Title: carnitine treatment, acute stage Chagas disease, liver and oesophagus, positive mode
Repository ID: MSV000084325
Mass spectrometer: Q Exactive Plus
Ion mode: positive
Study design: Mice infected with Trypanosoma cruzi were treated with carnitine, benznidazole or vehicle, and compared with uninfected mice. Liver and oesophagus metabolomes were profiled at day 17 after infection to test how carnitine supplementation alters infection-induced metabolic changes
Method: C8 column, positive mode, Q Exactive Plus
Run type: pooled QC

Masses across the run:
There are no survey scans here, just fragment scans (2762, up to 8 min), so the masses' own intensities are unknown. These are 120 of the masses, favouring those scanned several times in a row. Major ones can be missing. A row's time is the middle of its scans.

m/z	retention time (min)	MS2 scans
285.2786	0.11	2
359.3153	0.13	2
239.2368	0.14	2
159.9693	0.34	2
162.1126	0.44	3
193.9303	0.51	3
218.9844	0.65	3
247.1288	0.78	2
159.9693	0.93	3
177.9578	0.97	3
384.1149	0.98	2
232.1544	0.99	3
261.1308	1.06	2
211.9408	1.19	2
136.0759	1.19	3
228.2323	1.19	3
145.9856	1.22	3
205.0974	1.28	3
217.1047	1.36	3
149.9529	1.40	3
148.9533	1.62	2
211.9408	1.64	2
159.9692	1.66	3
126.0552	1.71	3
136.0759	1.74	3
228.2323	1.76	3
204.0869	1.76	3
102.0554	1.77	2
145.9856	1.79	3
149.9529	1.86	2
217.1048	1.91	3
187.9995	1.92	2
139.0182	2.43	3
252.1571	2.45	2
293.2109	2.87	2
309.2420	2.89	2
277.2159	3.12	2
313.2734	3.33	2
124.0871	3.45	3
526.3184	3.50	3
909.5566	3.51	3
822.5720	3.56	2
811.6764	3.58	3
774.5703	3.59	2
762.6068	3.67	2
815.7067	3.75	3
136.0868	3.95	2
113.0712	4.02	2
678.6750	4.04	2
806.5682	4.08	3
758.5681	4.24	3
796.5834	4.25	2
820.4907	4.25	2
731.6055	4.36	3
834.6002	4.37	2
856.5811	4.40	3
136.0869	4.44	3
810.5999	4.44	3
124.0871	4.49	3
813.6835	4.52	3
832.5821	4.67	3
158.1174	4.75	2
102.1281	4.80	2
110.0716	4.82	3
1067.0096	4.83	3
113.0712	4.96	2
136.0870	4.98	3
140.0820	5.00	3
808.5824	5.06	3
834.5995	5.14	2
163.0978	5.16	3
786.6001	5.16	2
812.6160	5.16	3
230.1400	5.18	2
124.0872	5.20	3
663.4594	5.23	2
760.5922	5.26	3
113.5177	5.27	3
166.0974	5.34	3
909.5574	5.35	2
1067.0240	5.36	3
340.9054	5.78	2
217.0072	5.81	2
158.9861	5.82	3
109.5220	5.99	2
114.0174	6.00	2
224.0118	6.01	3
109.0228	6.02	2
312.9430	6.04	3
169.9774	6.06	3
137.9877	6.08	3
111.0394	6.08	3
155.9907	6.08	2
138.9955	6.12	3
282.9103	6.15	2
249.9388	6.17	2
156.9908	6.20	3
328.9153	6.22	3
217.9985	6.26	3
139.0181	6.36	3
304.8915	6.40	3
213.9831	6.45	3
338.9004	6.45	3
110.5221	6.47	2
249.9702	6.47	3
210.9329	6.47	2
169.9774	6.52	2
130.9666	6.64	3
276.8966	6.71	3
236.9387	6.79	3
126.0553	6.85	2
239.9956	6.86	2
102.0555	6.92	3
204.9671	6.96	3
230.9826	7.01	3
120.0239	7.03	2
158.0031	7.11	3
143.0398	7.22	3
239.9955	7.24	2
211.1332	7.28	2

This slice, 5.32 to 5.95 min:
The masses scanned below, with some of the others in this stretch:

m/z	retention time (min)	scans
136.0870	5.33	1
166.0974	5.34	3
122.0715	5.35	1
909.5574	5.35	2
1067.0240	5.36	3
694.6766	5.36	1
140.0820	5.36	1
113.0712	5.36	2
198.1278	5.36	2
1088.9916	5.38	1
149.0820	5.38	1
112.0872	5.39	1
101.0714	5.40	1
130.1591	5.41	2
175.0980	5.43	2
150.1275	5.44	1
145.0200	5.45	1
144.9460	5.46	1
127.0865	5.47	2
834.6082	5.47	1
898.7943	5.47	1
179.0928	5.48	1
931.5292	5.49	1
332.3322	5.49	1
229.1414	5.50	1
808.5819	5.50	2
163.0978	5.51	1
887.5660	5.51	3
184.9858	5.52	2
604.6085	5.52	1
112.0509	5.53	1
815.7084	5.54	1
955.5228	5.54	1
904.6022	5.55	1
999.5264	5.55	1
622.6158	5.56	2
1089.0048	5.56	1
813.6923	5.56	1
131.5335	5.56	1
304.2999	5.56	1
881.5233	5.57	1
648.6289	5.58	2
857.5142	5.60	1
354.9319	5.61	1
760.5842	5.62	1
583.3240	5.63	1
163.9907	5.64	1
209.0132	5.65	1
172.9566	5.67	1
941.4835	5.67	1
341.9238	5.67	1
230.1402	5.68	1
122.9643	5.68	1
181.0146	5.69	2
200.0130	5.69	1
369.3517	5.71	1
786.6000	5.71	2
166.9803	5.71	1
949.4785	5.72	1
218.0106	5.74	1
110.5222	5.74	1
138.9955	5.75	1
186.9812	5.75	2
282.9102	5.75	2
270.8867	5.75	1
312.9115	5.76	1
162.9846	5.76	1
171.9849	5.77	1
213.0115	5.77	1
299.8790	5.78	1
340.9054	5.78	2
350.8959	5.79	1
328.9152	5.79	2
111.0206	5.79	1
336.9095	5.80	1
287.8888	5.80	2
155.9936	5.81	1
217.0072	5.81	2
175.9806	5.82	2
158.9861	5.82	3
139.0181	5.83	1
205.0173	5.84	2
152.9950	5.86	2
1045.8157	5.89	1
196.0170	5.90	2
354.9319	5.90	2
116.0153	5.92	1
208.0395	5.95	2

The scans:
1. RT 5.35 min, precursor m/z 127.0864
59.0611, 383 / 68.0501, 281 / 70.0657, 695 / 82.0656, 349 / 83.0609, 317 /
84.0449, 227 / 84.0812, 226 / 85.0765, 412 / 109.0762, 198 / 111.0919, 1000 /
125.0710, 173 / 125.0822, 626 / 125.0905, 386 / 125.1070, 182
The ion is C6H11N2O+.
Fragment ions:
- 59.0611: C2H7N2+
- 68.0501: C4H6N+
- 70.0657: C4H8N+
- 82.0656: C5H8N+
- 83.0609: C4H7N2+
- 84.0449: C4H6NO+
- 84.0812: C5H10N+
- 85.0765: C4H9N2+
- 109.0762: C6H9N2+

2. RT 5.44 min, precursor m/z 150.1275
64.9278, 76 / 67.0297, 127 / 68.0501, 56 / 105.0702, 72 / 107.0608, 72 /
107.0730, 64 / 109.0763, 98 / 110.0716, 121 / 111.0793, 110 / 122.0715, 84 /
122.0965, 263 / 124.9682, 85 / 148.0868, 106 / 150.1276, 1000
The ion is C10H16N+.

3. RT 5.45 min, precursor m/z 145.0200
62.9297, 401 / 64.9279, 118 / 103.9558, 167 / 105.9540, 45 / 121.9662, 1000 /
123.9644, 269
Reads as inorganic or metal-containing ion.

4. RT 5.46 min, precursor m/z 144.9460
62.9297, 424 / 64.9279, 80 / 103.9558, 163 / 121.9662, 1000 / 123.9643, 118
Reads as inorganic or metal-containing ion.

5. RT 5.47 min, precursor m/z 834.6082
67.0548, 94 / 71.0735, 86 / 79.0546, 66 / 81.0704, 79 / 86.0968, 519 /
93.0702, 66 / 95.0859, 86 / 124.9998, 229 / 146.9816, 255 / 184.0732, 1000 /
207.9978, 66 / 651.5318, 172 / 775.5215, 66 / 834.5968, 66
Tentative composition C47H90KNO6P+. Another ion of the same compound would help confirm this.
Fragment ions:
- 67.0548: C5H7+
- 79.0546: C6H7+
- 81.0704: C6H9+
- 86.0968: C5H12N+
- 93.0702: C7H9+
- 95.0859: C7H11+

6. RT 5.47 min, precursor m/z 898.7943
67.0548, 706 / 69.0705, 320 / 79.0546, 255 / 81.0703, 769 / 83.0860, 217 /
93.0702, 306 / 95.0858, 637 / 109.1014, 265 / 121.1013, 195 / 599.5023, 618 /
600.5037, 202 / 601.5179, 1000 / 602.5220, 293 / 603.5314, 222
Fragments with one fitting formula: 121.1013 C9H13+, 109.1014 C8H13+, 95.0858 C7H11+, 93.0702 C7H9+, 83.0860 C6H11+, 81.0703 C6H9+, 79.0546 C6H7+, 69.0705 C5H9+, 67.0548 C5H7+.

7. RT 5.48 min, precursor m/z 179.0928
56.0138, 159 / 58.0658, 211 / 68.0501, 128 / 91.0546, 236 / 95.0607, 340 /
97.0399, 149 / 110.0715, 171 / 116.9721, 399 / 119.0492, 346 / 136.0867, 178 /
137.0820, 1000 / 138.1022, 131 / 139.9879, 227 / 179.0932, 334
Tentative composition C8H11N4O+.
Fragment ions:
- 56.0138: C2H2NO+
- 58.0658: C3H8N+
- 68.0501: C4H6N+
- 95.0607: C5H7N2+
- 97.0399: C4H5N2O+
- 110.0715: C5H8N3+
- 136.0867: C7H10N3+
- 137.0820: C6H9N4+
- 179.0932: C8H11N4O+ (precursor)

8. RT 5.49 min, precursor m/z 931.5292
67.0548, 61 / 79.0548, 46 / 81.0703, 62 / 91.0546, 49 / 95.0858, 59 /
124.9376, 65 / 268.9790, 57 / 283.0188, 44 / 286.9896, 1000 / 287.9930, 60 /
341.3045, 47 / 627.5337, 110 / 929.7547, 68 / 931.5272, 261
Fragments with one fitting formula: 95.0858 C7H11+, 81.0703 C6H9+, 67.0548 C5H7+.

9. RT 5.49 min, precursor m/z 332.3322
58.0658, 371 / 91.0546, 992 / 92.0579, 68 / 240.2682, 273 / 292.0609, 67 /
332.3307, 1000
Tentatively Benzyl-dimethyl-tetradecylammonium, CCCCCCCCCCCCCC[N+](C)(C)Cc1ccccc1 or a related isomer (C23H42N, [M]+). Class: Benzene and substituted derivatives.
Fragment ions:
- 58.0658: C3H8N+
- 91.0546: C7H7+
- 240.2682: C16H34N+
- 332.3307: C23H42N+ (precursor)

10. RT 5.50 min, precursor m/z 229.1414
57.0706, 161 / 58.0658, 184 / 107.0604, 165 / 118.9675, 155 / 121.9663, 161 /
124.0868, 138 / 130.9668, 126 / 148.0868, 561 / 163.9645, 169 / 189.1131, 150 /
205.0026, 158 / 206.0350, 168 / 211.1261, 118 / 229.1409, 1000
Fragments with one fitting formula: 148.0868 C8H10N3+, 124.0868 C6H10N3+, 107.0604 C6H7N2+, 58.0658 C3H8N+, 57.0706 C4H9+.

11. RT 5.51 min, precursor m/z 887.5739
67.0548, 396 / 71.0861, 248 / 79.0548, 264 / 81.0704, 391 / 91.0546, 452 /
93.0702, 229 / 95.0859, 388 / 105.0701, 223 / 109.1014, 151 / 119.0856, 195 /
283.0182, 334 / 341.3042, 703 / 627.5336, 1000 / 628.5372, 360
Fragments with one fitting formula: 119.0856 C9H11+, 109.1014 C8H13+, 105.0701 C8H9+, 95.0859 C7H11+, 93.0702 C7H9+, 91.0546 C7H7+, 81.0704 C6H9+, 79.0548 C6H7+, 71.0861 C5H11+, 67.0548 C5H7+.

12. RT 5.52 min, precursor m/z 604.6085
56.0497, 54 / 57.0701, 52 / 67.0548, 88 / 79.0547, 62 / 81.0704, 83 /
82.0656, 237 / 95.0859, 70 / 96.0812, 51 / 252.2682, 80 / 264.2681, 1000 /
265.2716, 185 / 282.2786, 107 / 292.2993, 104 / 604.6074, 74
Fragments with one fitting formula: 96.0812 C6H10N+, 95.0859 C7H11+, 82.0656 C5H8N+, 81.0704 C6H9+, 79.0547 C6H7+, 67.0548 C5H7+, 57.0701 C4H9+, 56.0497 C3H6N+.

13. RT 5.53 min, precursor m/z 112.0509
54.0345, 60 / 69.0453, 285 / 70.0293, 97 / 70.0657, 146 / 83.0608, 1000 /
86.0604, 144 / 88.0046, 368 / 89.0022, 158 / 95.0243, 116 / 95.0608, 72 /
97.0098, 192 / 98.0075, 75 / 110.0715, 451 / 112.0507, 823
Likely formula C4H5N3O ([M+H]+, ion C4H6N3O+). Some main peaks are unassigned, so the spectrum may be mixed.

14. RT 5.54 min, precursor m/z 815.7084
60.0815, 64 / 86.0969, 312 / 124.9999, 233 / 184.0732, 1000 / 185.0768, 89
Fragments with one fitting formula: 86.0969 C5H12N+, 60.0815 C3H10N+.

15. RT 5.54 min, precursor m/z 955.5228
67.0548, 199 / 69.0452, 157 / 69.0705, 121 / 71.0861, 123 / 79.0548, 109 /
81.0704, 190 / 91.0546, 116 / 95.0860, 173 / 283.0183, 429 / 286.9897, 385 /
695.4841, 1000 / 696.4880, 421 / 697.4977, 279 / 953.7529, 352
Fragments with one fitting formula: 95.0860 C7H11+, 91.0546 C7H7+, 81.0704 C6H9+, 79.0548 C6H7+, 71.0861 C5H11+, 69.0705 C5H9+, 69.0452 C3H5N2+, 67.0548 C5H7+.

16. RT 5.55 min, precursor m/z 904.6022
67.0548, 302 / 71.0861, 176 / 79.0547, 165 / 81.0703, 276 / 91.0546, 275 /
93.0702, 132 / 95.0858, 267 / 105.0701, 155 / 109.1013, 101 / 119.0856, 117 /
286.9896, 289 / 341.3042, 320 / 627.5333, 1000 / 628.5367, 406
Fragments with one fitting formula: 119.0856 C9H11+, 109.1013 C8H13+, 105.0701 C8H9+, 95.0858 C7H11+, 93.0702 C7H9+, 91.0546 C7H7+, 81.0703 C6H9+, 79.0547 C6H7+, 71.0861 C5H11+, 67.0548 C5H7+.

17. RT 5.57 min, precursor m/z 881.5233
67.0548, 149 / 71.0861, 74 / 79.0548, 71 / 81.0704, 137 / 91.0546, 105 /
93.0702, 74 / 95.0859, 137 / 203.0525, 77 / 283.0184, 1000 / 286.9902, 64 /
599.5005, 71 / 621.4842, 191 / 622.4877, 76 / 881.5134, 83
Fragments with one fitting formula: 95.0859 C7H11+, 93.0702 C7H9+, 91.0546 C7H7+, 81.0704 C6H9+, 79.0548 C6H7+, 71.0861 C5H11+, 67.0548 C5H7+.

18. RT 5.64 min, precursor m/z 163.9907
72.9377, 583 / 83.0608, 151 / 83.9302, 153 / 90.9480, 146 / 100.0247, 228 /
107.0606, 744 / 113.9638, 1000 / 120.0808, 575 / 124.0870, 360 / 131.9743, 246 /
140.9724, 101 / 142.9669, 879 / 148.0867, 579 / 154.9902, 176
Likely iron adduct ion: FeC5H6N3+.

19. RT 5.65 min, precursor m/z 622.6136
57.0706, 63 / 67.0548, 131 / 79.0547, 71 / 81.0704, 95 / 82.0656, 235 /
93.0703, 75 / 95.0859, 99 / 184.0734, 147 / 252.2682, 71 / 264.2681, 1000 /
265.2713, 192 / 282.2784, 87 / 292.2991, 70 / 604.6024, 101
Fragments are those of a ceramide. Mass fits Cer 18:1;O2/22:0, C40H79NO3, as [M+H]+.
Fragment ions:
- 57.0706: C4H9+
- 67.0548: C5H7+
- 79.0547: C6H7+
- 81.0704: C6H9+
- 82.0656: C5H8N+
- 93.0703: C7H9+
- 95.0859: C7H11+
- 252.2682: C17H34N+
- 264.2681: C18H34N+
- 282.2784: C18H36NO+
- 292.2991: C20H38N+
- 604.6024: C40H78NO2+

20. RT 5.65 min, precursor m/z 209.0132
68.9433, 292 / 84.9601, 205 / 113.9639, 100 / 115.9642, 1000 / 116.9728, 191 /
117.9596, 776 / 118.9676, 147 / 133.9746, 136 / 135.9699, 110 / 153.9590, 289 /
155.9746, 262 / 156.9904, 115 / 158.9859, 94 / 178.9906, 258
Reads as inorganic or metal-containing ion.

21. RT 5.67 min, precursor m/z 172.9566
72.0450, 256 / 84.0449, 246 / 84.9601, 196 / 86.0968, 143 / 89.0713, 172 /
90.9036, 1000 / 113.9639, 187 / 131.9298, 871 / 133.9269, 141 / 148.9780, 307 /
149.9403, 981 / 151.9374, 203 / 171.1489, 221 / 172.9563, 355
Reads as inorganic or metal-containing ion.

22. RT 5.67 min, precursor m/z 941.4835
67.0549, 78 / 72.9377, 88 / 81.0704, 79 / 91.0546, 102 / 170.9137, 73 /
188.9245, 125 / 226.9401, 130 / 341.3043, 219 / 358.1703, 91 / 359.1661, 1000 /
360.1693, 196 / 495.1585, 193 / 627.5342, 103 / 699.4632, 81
Fragments with one fitting formula: 91.0546 C7H7+, 81.0704 C6H9+, 67.0549 C5H7+.

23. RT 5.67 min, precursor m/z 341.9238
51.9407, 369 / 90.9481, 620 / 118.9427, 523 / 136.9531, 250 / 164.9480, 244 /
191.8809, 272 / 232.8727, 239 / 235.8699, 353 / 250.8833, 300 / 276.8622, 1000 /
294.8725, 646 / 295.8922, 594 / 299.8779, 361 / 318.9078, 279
Reads as inorganic or metal-containing ion.

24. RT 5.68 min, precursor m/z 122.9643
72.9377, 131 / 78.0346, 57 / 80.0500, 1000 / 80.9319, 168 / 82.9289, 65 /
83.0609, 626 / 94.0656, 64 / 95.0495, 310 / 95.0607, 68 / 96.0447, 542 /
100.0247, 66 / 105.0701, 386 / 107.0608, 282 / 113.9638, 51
Unknown.

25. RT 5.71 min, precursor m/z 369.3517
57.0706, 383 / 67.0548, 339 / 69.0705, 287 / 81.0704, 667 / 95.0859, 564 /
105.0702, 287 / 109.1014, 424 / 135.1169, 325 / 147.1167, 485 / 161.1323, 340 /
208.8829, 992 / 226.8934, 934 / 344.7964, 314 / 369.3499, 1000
The ion is C27H45+. Class: Steroids and steroid derivatives.
Fragment ions:
- 57.0706: C4H9+
- 67.0548: C5H7+
- 69.0705: C5H9+
- 81.0704: C6H9+
- 95.0859: C7H11+
- 105.0702: C8H9+
- 109.1014: C8H13+
- 135.1169: C10H15+
- 147.1167: C11H15+
- 161.1323: C12H17+
- 369.3499: C27H45+ (precursor)
Candidates, with the chance of each:
- 0.28 Cholestan-3-One, CC(C)CCCC(C)C1CCC2C3CCC4CC(=O)CCC4(C)C3CCC12C as [M+H-H2O]+
- 0.04 9,10-seco-5,7,10(19)-cholestatriene, C=C1CCCCC1=CC=C1CCCC2(C)C1CCC2C(C)CCCC(C)C as [M+H]+
- 0.68 something else

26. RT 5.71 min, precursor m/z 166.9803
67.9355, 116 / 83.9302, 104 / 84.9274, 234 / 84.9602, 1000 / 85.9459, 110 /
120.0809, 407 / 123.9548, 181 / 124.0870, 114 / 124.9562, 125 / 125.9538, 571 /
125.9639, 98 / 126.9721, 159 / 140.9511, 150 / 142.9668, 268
Reads as inorganic or metal-containing ion.

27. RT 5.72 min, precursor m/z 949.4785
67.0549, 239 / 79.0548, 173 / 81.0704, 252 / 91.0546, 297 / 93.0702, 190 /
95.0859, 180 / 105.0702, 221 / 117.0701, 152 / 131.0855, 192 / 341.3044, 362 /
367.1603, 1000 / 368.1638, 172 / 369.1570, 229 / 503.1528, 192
Fragments with one fitting formula: 131.0855 C10H11+, 117.0701 C9H9+, 105.0702 C8H9+, 95.0859 C7H11+, 93.0702 C7H9+, 91.0546 C7H7+, 81.0704 C6H9+, 79.0548 C6H7+, 67.0549 C5H7+.

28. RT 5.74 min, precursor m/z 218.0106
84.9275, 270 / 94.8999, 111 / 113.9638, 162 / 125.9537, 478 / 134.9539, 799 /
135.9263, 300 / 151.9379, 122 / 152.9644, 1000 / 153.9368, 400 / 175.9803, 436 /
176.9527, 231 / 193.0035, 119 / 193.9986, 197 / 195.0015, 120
Reads as inorganic or metal-containing ion.

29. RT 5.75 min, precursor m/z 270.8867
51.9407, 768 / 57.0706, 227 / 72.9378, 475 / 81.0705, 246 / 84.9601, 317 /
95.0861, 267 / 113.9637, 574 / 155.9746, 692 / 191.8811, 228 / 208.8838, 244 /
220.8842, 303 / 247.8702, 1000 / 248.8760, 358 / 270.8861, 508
Reads as inorganic or metal-containing ion.

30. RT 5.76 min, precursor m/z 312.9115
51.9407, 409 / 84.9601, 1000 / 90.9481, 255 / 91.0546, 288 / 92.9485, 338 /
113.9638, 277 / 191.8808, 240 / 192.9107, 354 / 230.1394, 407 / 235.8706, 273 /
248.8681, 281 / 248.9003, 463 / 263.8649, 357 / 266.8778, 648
Tentative composition C8H10Cl5O2+. Some main peaks are unassigned, so the spectrum may be mixed.

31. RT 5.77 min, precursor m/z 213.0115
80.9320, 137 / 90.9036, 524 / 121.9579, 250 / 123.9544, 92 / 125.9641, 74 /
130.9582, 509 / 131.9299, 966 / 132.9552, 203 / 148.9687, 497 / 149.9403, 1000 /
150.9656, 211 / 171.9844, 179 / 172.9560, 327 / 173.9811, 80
Reads as inorganic or metal-containing ion.

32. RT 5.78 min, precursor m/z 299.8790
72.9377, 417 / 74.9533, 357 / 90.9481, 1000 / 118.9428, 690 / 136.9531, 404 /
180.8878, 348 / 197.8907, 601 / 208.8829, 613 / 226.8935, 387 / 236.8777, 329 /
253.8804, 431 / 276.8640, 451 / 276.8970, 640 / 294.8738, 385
Reads as inorganic or metal-containing ion.

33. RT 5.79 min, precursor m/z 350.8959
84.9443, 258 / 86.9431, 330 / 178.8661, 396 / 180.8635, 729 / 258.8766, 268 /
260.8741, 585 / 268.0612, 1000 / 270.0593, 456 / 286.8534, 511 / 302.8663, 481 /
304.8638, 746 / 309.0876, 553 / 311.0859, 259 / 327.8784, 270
Reads as inorganic or metal-containing ion.

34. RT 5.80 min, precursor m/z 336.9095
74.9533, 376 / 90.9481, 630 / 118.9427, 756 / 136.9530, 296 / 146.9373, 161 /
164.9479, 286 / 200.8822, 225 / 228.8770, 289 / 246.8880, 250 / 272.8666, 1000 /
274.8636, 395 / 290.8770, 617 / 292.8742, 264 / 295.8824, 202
Reads as inorganic or metal-containing ion.

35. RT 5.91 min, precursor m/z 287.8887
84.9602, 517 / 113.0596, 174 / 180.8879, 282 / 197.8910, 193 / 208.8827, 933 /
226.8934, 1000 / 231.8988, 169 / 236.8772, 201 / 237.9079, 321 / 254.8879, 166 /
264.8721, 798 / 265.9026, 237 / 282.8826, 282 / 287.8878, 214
Reads as inorganic or metal-containing ion.

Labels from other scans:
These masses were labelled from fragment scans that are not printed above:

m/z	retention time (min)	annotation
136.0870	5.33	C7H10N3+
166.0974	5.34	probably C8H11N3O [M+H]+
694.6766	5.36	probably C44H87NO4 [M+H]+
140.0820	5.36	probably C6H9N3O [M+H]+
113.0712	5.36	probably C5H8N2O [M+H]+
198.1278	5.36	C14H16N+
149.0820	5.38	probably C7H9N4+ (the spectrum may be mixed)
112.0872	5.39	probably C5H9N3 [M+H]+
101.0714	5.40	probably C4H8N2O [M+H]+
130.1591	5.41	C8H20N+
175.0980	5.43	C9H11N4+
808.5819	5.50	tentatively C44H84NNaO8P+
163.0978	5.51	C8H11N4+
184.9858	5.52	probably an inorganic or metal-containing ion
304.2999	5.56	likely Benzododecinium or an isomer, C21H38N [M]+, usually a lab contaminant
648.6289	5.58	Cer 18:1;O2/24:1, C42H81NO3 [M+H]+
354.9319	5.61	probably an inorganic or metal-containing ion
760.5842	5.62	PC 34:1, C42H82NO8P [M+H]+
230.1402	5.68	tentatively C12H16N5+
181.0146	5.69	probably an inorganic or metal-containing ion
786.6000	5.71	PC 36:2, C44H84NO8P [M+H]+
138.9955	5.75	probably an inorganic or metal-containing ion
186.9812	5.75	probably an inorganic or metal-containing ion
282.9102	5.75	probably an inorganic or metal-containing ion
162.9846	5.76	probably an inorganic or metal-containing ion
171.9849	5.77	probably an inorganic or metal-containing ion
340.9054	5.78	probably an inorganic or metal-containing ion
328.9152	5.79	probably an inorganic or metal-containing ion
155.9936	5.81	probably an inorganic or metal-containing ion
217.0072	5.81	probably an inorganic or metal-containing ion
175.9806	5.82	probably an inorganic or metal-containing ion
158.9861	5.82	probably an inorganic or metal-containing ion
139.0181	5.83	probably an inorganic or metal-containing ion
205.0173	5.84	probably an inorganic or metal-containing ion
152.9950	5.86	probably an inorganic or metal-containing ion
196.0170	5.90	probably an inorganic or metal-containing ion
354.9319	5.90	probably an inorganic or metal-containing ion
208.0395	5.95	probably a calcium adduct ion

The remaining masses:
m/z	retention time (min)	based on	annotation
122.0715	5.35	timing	probably [M+H-H2O]+ of the molecule that gives 140.0820 (C6H9N3O)
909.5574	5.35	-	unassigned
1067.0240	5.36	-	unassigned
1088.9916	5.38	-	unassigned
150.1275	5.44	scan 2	probably C10H16N+
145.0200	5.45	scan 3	probably an inorganic or metal-containing ion
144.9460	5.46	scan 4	probably an inorganic or metal-containing ion
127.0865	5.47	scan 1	C6H11N2O+
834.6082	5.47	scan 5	tentatively C47H90KNO6P+
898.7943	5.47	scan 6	unassigned
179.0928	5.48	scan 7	tentatively C8H11N4O+
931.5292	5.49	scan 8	unassigned
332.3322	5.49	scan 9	tentatively Benzyl-dimethyl-tetradecylammonium or an isomer, C23H42N [M]+, usually a lab contaminant
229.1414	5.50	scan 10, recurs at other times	unassigned (perhaps background, or a peak's tail)
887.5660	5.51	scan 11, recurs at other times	unassigned (perhaps background, or a peak's tail)
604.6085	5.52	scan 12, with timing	probably [M+H-H2O]+ of the molecule that gives 622.6158 (Cer 18:1;O2/22:0)
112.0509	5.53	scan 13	probably C4H5N3O [M+H]+ (the spectrum may be mixed)
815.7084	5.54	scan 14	unassigned
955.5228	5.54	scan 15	unassigned
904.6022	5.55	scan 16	unassigned
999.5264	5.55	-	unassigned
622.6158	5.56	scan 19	Cer 18:1;O2/22:0, C40H79NO3 [M+H]+
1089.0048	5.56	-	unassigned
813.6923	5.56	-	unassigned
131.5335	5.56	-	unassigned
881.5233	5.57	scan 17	unassigned
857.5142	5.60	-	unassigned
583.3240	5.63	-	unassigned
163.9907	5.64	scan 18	probably an iron adduct ion
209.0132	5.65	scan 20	probably an inorganic or metal-containing ion
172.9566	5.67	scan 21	probably an inorganic or metal-containing ion
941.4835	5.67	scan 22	unassigned
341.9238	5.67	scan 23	probably an inorganic or metal-containing ion
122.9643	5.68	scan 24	unassigned
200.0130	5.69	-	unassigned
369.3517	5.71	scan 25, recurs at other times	C27H45+ (perhaps background, or a peak's tail)
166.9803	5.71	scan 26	probably an inorganic or metal-containing ion
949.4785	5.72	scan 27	unassigned
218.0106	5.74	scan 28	probably an inorganic or metal-containing ion
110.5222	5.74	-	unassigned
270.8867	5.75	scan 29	probably an inorganic or metal-containing ion
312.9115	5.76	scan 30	tentatively C8H10Cl5O2+ (the spectrum may be mixed)
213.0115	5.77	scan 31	probably an inorganic or metal-containing ion
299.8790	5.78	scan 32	probably an inorganic or metal-containing ion
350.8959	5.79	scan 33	probably an inorganic or metal-containing ion
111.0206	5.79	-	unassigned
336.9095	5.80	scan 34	probably an inorganic or metal-containing ion
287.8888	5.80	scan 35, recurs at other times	probably an inorganic or metal-containing ion (perhaps background, or a peak's tail)
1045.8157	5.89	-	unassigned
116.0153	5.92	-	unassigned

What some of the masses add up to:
- At 5.36 min, 2 masses probably come from one molecule, C6H9N3O: 140.0820 [M+H]+ and 122.0715 [M+H-H2O]+.
- At 5.56 min, 2 masses probably come from one molecule, Cer 18:1;O2/22:0 (C40H79NO3): 622.6158 [M+H]+ and 604.6085 [M+H-H2O]+.